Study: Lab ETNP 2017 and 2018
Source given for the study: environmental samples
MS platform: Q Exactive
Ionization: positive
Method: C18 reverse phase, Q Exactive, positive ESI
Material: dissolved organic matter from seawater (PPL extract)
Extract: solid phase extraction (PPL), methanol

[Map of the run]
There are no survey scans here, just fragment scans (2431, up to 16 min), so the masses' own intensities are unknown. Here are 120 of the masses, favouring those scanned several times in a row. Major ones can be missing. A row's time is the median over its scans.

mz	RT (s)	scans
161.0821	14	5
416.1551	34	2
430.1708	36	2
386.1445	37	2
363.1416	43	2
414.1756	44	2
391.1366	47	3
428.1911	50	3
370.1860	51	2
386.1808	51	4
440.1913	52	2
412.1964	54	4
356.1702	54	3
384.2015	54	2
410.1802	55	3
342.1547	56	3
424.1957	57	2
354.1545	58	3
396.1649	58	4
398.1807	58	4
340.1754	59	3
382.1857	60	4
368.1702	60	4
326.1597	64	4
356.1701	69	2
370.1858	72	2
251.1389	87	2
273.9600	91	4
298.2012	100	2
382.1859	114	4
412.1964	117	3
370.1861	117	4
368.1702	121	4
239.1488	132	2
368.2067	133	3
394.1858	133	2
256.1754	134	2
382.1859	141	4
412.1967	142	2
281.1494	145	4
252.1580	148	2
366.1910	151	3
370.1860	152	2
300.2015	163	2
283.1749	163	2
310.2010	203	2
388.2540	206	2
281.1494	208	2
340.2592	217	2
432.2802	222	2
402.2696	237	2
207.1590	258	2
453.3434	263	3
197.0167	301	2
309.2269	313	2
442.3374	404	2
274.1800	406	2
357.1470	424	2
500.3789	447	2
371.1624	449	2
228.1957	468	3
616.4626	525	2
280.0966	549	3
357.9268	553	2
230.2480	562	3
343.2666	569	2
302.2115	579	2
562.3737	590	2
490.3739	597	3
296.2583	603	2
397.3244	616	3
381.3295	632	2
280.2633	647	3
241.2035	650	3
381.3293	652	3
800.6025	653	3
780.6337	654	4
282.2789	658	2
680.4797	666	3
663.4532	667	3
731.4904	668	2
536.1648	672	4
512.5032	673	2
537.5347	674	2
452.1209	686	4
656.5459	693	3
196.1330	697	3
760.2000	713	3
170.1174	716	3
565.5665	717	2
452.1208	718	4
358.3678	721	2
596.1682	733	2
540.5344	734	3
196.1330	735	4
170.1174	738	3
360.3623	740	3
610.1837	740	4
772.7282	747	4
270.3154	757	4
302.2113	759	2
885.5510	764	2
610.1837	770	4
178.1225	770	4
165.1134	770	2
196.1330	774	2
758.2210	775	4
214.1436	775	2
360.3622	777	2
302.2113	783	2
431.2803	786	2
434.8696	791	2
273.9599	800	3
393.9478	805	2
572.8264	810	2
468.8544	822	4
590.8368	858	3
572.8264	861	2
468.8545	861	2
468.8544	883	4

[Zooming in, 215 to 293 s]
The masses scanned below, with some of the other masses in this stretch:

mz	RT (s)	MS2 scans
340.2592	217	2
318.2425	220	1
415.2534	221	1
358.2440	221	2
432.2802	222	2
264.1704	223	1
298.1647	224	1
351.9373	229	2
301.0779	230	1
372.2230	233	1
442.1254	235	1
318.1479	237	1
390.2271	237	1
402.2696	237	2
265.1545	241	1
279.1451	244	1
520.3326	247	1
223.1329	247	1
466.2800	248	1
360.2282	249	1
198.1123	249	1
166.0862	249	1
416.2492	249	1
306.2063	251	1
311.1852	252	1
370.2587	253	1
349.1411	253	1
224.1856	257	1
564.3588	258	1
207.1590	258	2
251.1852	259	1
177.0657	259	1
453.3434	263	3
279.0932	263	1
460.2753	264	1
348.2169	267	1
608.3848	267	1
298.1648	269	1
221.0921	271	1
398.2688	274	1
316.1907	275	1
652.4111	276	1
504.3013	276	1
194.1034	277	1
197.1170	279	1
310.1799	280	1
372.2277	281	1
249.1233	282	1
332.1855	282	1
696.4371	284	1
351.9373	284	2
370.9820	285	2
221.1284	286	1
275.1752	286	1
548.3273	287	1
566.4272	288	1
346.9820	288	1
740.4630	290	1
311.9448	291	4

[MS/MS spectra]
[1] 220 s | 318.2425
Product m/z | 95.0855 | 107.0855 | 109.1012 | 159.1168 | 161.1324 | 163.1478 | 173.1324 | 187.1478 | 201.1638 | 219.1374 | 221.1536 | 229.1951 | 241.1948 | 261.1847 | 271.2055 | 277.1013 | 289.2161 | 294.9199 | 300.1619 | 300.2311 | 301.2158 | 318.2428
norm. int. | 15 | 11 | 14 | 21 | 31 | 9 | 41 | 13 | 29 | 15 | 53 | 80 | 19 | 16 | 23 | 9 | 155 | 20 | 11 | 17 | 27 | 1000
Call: Ion formula C20H32NO2+; adduct and structure open. Estimated probability 0.99.
Peak assignments:
  318.2428: C20H32NO2+ precursor
  301.2158: C20H29O2+ loss of NH3
  289.2161: C19H29O2+ loss of CH3N
  271.2055: C19H27O+ loss of CH5NO
  261.1847: C17H25O2+ loss of C3H7N
  241.1948: C18H25+ loss of C2H7NO2
  229.1951: C17H25+ loss of C3H7NO2
  221.1536: C14H21O2+ loss of C6H11N
  219.1374: C14H19O2+ loss of C6H13N
  201.1638: C15H21+
  187.1478: C14H19+
  173.1324: C13H17+
  163.1478: C12H19+
  161.1324: C12H17+
  159.1168: C12H15+
  109.1012: C8H13+
  107.0855: C8H11+
  95.0855: C7H11+

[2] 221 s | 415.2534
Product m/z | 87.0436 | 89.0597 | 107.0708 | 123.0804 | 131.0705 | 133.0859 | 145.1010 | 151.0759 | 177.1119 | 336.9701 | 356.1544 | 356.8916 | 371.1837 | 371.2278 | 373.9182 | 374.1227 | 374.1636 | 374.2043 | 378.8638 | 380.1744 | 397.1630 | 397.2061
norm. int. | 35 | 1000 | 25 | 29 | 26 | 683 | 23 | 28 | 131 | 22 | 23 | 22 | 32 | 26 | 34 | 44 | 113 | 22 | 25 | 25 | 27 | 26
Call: [M+H]+ of C18H38O10, probably Nonaethylene glycol, OCCOCCOCCOCCOCCOCCOCCOCCOCCO. Estimated probability 0.89.
Ranked candidates for C18H38O10 [M+H]+:
  0.89 Nonaethylene glycol, OCCOCCOCCOCCOCCOCCOCCOCCOCCO
  0.11 other
Peak assignments:
  177.1119: C8H17O4+ from *CCOCCOCCOCCO
  133.0859: C6H13O3+ from *CCOCCOCCO
  89.0597: C4H9O2+ from *CCOCCO

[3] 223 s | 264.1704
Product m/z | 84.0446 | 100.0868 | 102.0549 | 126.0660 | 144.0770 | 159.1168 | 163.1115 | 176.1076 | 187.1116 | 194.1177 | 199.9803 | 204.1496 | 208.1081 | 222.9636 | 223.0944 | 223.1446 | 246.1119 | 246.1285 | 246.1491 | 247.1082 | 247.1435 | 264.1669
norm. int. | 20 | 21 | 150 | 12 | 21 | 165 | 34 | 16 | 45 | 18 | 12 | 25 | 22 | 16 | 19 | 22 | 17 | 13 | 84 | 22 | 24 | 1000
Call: Neutral losses: NH3 to 247.1435, C4H8 to 208.1081, C2H4O2 to 204.1496. Low-mass fragments fit 163.1115 C11H15O+, 159.1168 C12H15+, 144.0770 C5H10N3O2+, 126.0660 C5H8N3O+, 102.0549 C4H8NO2+, 100.0868 C4H10N3+, 84.0446 C4H6NO+. No formula scored well. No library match.

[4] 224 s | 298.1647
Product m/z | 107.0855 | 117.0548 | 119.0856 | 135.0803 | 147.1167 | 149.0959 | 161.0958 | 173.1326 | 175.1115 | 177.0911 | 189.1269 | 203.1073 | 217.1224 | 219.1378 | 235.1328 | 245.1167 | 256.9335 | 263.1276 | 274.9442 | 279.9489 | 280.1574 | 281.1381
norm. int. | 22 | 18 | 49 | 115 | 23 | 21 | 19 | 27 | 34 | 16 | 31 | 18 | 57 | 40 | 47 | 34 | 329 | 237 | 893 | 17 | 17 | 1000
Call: Likely formula C15H20O5 ([M+NH4]+, ion C15H24NO5+). Estimated probability 0.96.
Peak assignments:
  281.1381: C15H21O5+ loss of NH3
  263.1276: C15H19O4+ loss of H2O + NH3
  235.1328: C14H19O3+ loss of CH5NO2
  217.1224: C14H17O2+
  135.0803: C9H11O+
  119.0856: C9H11+

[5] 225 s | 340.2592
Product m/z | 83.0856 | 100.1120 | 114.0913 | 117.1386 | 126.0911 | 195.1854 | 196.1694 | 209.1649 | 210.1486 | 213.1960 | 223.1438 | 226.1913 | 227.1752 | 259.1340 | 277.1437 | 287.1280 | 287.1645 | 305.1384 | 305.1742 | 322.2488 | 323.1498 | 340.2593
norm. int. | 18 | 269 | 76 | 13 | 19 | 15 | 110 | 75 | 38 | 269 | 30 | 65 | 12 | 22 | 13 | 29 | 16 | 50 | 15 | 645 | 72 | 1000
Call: Likely formula C18H33N3O3 ([M+H]+, ion C18H34N3O3+). Estimated probability 0.91.
Ranked candidates for C18H33N3O3 [M+H]+:
  0.17 O=C1CCCCCNC(=O)CCCCC(=O)NCCCCCCN1 (in silico)
  0.12 O=C1CCCCCNC(=O)CCCCCNC(=O)CCCCCN1
  0.71 other
Peak assignments:
  340.2593: C18H34N3O3+ precursor
  322.2488: C18H32N3O2+ loss of H2O
  226.1913: C12H24N3O+
  223.1438: C12H19N2O2+
  213.1960: C12H25N2O+
  210.1486: C12H20NO2+
  209.1649: C12H21N2O+
  196.1694: C12H22NO+
  114.0913: C6H12NO+
  100.1120: C6H14N+

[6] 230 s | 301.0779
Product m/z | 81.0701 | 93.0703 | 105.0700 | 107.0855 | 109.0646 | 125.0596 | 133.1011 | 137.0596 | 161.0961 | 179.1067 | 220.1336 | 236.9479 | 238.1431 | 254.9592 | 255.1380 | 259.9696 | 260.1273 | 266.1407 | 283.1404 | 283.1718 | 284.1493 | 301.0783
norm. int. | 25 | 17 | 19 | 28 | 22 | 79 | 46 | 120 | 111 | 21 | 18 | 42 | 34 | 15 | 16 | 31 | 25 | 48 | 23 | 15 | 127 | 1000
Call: Low-mass fragments fit 137.0596 C8H9O2+, 125.0596 C7H9O2+, 109.0646 C7H9O+, 107.0855 C8H11+, 105.0700 C8H9+, 93.0703 C7H9+, 81.0701 C6H9+. No formula scored well. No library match.

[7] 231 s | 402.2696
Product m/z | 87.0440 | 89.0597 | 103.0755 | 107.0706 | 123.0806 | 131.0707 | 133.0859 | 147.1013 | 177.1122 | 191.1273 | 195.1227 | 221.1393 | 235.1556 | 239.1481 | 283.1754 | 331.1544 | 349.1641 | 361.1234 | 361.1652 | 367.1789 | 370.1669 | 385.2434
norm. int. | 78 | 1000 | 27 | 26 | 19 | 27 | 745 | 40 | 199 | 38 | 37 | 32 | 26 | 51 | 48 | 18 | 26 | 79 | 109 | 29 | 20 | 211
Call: Likely formula C17H36O9 ([M+NH4]+, ion C17H40NO9+). Estimated probability 0.95. Likely class: Organooxygen compounds.
Peak assignments:
  385.2434: C17H37O9+ loss of NH3
  283.1754: C12H27O7+
  239.1481: C10H23O6+
  177.1122: C8H17O4+
  133.0859: C6H13O3+
  89.0597: C4H9O2+
  87.0440: C4H7O2+

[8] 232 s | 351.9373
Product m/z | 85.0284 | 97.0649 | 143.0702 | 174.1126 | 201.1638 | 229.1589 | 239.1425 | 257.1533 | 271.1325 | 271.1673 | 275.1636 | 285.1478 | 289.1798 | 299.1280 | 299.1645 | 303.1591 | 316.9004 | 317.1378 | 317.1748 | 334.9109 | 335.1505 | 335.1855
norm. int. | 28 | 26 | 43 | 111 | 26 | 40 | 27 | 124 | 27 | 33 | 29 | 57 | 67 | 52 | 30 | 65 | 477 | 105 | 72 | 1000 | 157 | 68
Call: Neutral losses: NH3 to 334.9109, H2O + NH3 to 316.9004. No formula scored well. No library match.

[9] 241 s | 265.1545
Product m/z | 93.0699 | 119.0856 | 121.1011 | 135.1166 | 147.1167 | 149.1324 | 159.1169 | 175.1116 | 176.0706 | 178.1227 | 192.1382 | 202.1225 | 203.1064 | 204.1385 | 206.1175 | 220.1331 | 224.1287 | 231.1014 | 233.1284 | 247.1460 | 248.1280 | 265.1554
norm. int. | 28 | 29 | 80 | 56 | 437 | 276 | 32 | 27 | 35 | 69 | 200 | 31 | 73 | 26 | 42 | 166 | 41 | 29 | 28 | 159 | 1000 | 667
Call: Ion formula C14H21N2O3+; adduct and structure open. Estimated probability 0.99.
Peak assignments:
  265.1554: C14H21N2O3+ precursor
  248.1280: C14H18NO3+ loss of NH3
  224.1287: C12H18NO3+ loss of C2H3N
  220.1331: C13H18NO2+ loss of CH3NO
  206.1175: C12H16NO2+ loss of C2H5NO
  203.1064: C13H15O2+ loss of CH6N2O
  192.1382: C12H18NO+ loss of C2H3NO2
  178.1227: C11H16NO+ loss of C3H5NO2
  149.1324: C11H17+
  147.1167: C11H15+
  135.1166: C10H15+
  121.1011: C9H13+

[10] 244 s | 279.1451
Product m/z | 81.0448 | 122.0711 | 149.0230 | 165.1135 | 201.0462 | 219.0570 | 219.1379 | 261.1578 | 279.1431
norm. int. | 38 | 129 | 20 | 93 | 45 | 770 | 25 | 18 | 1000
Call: Ion formula probably C13H19N4O3+. Another ion of the same compound would help confirm this.

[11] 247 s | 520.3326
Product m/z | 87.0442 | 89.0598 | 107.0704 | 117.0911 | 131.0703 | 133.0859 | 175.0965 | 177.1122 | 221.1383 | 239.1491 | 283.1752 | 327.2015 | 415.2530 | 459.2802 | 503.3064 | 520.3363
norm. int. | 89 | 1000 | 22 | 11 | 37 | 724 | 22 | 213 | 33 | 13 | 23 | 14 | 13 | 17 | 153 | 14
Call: C22H46O12, seen as [M+NH4]+. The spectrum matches undecaethylene glycol, O(CCOCCOCCOCCOCCO)CCOCCOCCOCCOCCOCCO (MSI level 2).
Peak assignments:
  520.3363: C22H50NO12+ precursor
  503.3064: C22H47O12+ loss of NH3
  221.1383: C10H21O5+ from *CCOCCOCCOCCOCCO
  177.1122: C8H17O4+ from *CCOCCOCCOCCO
  175.0965: C8H15O4+
  133.0859: C6H13O3+ from *CCOCCOCCO
  131.0703: C6H11O3+
  89.0598: C4H9O2+ from *CCOCCO
  87.0442: C4H7O2+

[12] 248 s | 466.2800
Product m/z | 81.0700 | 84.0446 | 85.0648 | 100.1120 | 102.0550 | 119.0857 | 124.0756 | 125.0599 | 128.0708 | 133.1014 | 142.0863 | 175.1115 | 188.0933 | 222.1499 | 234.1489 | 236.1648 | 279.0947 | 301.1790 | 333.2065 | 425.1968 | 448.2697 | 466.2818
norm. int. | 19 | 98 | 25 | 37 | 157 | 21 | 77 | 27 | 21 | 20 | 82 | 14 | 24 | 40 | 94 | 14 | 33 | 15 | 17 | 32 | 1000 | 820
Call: Ion formula C25H40NO7+; adduct and structure open. Estimated probability 1.00.
Peak assignments:
  466.2818: C25H40NO7+ precursor
  448.2697: C25H38NO6+ loss of H2O
  234.1489: C14H20NO2+
  142.0863: C7H12NO2+
  124.0756: C7H10NO+
  102.0550: C4H8NO2+
  84.0446: C4H6NO+

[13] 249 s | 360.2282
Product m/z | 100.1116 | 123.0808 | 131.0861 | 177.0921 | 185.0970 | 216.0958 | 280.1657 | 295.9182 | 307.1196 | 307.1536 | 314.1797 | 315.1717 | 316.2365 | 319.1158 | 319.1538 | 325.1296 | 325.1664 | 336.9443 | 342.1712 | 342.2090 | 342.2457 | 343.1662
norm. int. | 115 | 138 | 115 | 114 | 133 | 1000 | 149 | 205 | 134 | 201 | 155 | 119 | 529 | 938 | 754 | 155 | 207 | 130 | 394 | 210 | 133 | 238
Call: Neutral losses: C2H7N to 315.1717. Low-mass fragments fit 123.0808 C8H11O+, 100.1116 C6H14N+. No formula scored well. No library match.

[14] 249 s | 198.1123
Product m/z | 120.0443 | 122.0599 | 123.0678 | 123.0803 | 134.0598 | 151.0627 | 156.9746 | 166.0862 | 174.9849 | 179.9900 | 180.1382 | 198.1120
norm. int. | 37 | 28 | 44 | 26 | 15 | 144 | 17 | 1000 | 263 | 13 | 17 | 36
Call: Likely formula C10H15NO3 ([M+H]+, ion C10H16NO3+). Estimated probability 0.95.
Peak assignments:
  198.1120: C10H16NO3+ precursor
  166.0862: C9H12NO2+ loss of CH4O
  151.0627: C8H9NO2+•

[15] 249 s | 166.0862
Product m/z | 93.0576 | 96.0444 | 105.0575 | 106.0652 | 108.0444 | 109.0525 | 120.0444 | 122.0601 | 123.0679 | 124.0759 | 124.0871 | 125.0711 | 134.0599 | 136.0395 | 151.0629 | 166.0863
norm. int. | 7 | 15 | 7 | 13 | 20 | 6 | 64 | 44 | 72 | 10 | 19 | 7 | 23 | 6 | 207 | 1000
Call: Ion formula C9H12NO2+; adduct and structure open. Estimated probability 1.00.
Peak assignments:
  166.0863: C9H12NO2+ precursor
  151.0629: C8H9NO2+•
  134.0599: C8H8NO+ loss of CH4O
  124.0759: C7H10NO+ loss of C2H2O
  123.0679: C7H9NO+•
  122.0601: C7H8NO+ loss of C2H4O
  120.0444: C7H6NO+ loss of C2H6O
  108.0444: C6H6NO+ loss of C3H6O
  106.0652: C7H8N+ loss of C2H4O2
  96.0444: C5H6NO+ loss of C4H6O

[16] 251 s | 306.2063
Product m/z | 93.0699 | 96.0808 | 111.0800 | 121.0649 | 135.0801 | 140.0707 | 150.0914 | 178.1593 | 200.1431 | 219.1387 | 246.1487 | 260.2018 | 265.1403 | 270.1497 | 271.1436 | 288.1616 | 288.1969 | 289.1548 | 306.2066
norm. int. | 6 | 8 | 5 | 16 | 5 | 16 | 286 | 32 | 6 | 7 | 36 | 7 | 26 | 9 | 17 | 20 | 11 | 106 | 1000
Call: Ion formula C18H28NO3+; adduct and structure open. Estimated probability 0.99.
Peak assignments:
  306.2066: C18H28NO3+ precursor
  246.1487: C15H20NO2+ loss of C3H8O
  178.1593: C12H20N+
  150.0914: C9H12NO+
  140.0707: C7H10NO2+
  121.0649: C8H9O+

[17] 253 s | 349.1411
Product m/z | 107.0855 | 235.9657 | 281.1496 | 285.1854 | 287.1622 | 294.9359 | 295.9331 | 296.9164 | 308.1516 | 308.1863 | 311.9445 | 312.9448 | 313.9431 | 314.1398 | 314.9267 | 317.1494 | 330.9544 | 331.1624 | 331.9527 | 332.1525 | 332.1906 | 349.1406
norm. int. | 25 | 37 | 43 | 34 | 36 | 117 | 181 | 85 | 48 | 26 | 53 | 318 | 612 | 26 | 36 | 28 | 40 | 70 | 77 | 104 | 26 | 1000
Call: Ion formula C20H22NaO4+; adduct and structure open. Another ion of the same compound would help confirm this.

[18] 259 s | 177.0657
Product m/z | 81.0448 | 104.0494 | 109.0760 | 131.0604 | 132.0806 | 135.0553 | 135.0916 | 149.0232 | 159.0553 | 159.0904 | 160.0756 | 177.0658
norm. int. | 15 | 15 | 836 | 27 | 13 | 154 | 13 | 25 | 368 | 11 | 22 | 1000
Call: Likely formula C9H8N2O2 ([M+H]+, ion C9H9N2O2+). Estimated probability 0.94.
Ranked candidates for C9H8N2O2 [M+H]+:
  0.32 1,5-dihydro-1,5-benzodiazepine-2,4-dione, O=C1CC(=O)Nc2ccccc2N1
  0.06 2-hydroxy-7-methylpyrido[1,2-a]pyrimidin-4-one, Cc1ccc2nc(O)cc(=O)n2c1
  0.04 2-hydroxy-8-methylpyrido[1,2-a]pyrimidin-4-one, Cc1ccn2c(=O)cc(O)nc2c1
  0.58 other
Peak assignments:
  177.0658: C9H9N2O2+ precursor
  159.0553: C9H7N2O+ loss of H2O
  135.0553: C7H7N2O+ loss of C2H2O

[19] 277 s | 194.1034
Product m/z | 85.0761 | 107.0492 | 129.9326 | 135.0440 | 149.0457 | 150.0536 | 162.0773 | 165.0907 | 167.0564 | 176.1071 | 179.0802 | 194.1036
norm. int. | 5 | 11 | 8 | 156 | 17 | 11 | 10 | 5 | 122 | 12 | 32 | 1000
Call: Likely siloxane background ion. Estimated probability 0.95.

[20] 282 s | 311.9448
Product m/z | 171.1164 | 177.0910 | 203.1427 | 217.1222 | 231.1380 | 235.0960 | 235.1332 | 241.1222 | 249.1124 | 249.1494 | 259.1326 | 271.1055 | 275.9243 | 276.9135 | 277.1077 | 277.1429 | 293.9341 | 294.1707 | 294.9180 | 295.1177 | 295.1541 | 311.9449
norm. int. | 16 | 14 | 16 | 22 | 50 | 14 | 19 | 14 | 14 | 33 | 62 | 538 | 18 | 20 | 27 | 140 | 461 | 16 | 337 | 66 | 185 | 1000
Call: Neutral losses: NH3 to 294.9180, H2O to 293.9341. No formula scored well. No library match.

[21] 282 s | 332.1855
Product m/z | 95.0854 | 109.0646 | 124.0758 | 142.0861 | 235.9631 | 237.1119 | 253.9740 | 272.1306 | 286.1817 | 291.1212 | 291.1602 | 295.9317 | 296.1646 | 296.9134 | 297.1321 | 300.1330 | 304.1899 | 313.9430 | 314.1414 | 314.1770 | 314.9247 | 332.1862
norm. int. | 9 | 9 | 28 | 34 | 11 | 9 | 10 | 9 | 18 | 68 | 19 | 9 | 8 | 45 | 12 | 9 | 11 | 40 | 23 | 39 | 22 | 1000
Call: Ion formula probably C19H26NO4+. A better scan would help confirm this.

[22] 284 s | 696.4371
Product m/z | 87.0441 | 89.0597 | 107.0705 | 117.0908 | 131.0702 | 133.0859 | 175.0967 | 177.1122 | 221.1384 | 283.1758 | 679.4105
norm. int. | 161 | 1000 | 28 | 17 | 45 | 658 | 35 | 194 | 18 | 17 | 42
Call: [M+NH4]+ of C30H62O16, probably HO-PEG15-OH, OCCOCCOCCOCCOCCOCCOCCOCCOCCOCCOCCOCCOCCOCCOCCO. Estimated probability 0.89. Likely class: Organooxygen compounds.
Ranked candidates for C30H62O16 [M+NH4]+:
  0.89 HO-PEG15-OH, OCCOCCOCCOCCOCCOCCOCCOCCOCCOCCOCCOCCOCCOCCOCCO
  0.11 other
Peak assignments:
  679.4105: C30H63O16+ loss of NH3
  177.1122: C8H17O4+ from *CCOCCOCCOCCO
  133.0859: C6H13O3+ from *CCOCCOCCO
  131.0702: C6H11O3+
  89.0597: C4H9O2+ from *CCOCCO
  87.0441: C4H7O2+

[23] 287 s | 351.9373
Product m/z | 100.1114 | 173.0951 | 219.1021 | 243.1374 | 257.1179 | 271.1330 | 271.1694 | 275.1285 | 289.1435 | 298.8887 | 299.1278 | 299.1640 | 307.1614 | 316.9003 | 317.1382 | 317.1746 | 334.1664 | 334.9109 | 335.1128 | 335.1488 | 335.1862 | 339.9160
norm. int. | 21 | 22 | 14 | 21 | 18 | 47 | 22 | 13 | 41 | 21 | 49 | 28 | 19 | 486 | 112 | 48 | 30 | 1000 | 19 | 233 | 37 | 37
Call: Neutral losses: NH3 to 334.9109, H2O + NH3 to 316.9003. Candidate ion formulas, none certain: C14H8BrClNO3+, score 0.13. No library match.

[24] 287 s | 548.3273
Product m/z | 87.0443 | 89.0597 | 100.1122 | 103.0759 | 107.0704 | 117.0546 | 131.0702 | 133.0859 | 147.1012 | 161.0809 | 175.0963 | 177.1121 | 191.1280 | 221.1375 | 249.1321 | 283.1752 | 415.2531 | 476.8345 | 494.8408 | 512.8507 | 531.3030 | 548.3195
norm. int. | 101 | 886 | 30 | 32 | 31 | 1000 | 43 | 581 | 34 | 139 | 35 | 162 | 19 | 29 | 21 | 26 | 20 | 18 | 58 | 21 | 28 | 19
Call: [M+NH4]+ of C23H46O13, probably COC(=O)COCCOCCOCCOCCOCCOCCOCCOCCOCCOCCO. Estimated probability 0.73.
Ranked candidates for C23H46O13 [M+NH4]+:
  0.73 COC(=O)COCCOCCOCCOCCOCCOCCOCCOCCOCCOCCO
  0.04 O=C(O)CCOCCOCCOCCOCCOCCOCCOCCOCCOCCOCCO
  0.23 other
Peak assignments:
  177.1121: C8H17O4+ from *CCOCCOCCOCCO
  161.0809: C7H13O4+
  133.0859: C6H13O3+ from *CCOCCOCCO
  131.0702: C6H11O3+
  117.0546: C5H9O3+
  89.0597: C4H9O2+ from *CCOCCO
  87.0443: C4H7O2+

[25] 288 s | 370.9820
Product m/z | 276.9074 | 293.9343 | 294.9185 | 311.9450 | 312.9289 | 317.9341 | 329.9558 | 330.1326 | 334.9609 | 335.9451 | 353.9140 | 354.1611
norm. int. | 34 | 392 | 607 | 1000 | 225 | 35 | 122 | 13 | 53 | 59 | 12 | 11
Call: Likely inorganic or metal-containing ion. Estimated probability 0.80.

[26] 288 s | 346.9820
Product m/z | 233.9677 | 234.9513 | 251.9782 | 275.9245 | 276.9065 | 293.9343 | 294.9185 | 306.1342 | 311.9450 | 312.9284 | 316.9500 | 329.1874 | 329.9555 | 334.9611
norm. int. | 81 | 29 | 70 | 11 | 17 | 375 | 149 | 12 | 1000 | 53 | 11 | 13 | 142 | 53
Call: Likely inorganic or metal-containing ion. Estimated probability 0.80.

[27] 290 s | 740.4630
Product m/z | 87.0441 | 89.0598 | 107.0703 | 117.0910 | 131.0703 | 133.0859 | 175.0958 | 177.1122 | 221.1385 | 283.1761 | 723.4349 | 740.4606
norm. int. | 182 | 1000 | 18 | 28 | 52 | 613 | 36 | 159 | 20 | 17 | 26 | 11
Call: [M+NH4]+ of C32H66O17, probably HO-PEG16-OH, OCCOCCOCCOCCOCCOCCOCCOCCOCCOCCOCCOCCOCCOCCOCCOCCO. Estimated probability 0.84. Likely class: Organooxygen compounds.
Ranked candidates for C32H66O17 [M+NH4]+:
  0.84 HO-PEG16-OH, OCCOCCOCCOCCOCCOCCOCCOCCOCCOCCOCCOCCOCCOCCOCCOCCO
  0.16 other
Peak assignments:
  740.4606: C32H70NO17+ precursor
  177.1122: C8H17O4+ from *CCOCCOCCOCCO
  133.0859: C6H13O3+ from *CCOCCOCCO
  131.0703: C6H11O3+
  89.0598: C4H9O2+ from *CCOCCO
  87.0441: C4H7O2+

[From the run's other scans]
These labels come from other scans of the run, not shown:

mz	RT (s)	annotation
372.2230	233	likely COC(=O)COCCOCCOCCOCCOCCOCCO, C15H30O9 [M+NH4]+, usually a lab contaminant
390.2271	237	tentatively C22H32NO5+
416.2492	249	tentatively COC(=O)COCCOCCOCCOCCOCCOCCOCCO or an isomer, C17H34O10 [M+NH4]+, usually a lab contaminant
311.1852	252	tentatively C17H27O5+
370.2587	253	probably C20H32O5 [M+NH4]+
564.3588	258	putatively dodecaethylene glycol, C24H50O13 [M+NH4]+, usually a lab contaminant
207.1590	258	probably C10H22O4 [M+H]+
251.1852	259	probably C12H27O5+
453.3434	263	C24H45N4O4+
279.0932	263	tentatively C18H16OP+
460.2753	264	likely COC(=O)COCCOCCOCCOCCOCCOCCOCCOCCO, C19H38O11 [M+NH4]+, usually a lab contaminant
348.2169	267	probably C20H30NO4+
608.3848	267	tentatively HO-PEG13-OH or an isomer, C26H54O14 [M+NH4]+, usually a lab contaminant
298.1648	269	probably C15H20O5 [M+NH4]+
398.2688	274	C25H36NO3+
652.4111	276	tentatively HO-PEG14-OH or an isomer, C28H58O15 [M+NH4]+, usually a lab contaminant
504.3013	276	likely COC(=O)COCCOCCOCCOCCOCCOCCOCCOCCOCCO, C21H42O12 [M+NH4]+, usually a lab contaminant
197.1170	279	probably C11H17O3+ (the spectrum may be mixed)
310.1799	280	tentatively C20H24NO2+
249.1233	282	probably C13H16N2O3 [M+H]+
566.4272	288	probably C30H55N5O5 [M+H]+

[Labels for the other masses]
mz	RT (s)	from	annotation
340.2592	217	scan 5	probably C18H33N3O3 [M+H]+
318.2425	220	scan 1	C20H32NO2+
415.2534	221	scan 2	likely Nonaethylene glycol, C18H38O10 [M+H]+, usually a lab contaminant
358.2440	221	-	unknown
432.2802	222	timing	probably [M+NH4]+ of the molecule that gives 415.2534 (likely Nonaethylene glycol), usually a lab contaminant
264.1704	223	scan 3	unknown
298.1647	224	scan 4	probably C15H20O5 [M+NH4]+
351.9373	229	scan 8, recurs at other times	unknown (perhaps background, or a peak's tail)
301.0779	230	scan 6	unknown
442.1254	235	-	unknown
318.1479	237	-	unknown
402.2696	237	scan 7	probably C17H36O9 [M+NH4]+
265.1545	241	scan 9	C14H21N2O3+
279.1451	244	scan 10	tentatively C13H19N4O3+
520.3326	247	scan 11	putatively undecaethylene glycol, C22H46O12 [M+NH4]+, usually a lab contaminant
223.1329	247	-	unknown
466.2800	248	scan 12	C25H40NO7+
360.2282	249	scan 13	unknown
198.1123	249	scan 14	probably C10H15NO3 [M+H]+
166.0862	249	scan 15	C9H12NO2+
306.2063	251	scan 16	C18H28NO3+
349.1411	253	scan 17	probably C20H22NaO4+
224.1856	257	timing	probably [M+NH4]+ of the molecule that gives 207.1590 (C10H22O4)
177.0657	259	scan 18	probably C9H8N2O2 [M+H]+
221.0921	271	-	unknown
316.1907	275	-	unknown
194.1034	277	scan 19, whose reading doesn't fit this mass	unknown
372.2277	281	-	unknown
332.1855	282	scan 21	tentatively C19H26NO4+
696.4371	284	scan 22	likely HO-PEG15-OH, C30H62O16 [M+NH4]+, usually a lab contaminant
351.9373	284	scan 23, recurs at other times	unknown (perhaps background, or a peak's tail)
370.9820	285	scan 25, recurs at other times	probably an inorganic or metal-containing ion (perhaps background, or a peak's tail)
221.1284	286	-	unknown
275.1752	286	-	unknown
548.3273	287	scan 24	likely COC(=O)COCCOCCOCCOCCOCCOCCOCCOCCOCCOCCO, C23H46O13 [M+NH4]+, usually a lab contaminant
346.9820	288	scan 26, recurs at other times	probably an inorganic or metal-containing ion (perhaps background, or a peak's tail)
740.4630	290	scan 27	likely HO-PEG16-OH, C32H66O17 [M+NH4]+, usually a lab contaminant
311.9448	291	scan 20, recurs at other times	unknown (perhaps background, or a peak's tail)

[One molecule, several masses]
- At 221 s, 2 masses probably come from one molecule, likely Nonaethylene glycol (C18H38O10), usually a lab contaminant: 415.2534 [M+H]+ and 432.2802 [M+NH4]+.
- At 258 s, 2 masses probably come from one molecule, C10H22O4: 207.1590 [M+H]+ and 224.1856 [M+NH4]+.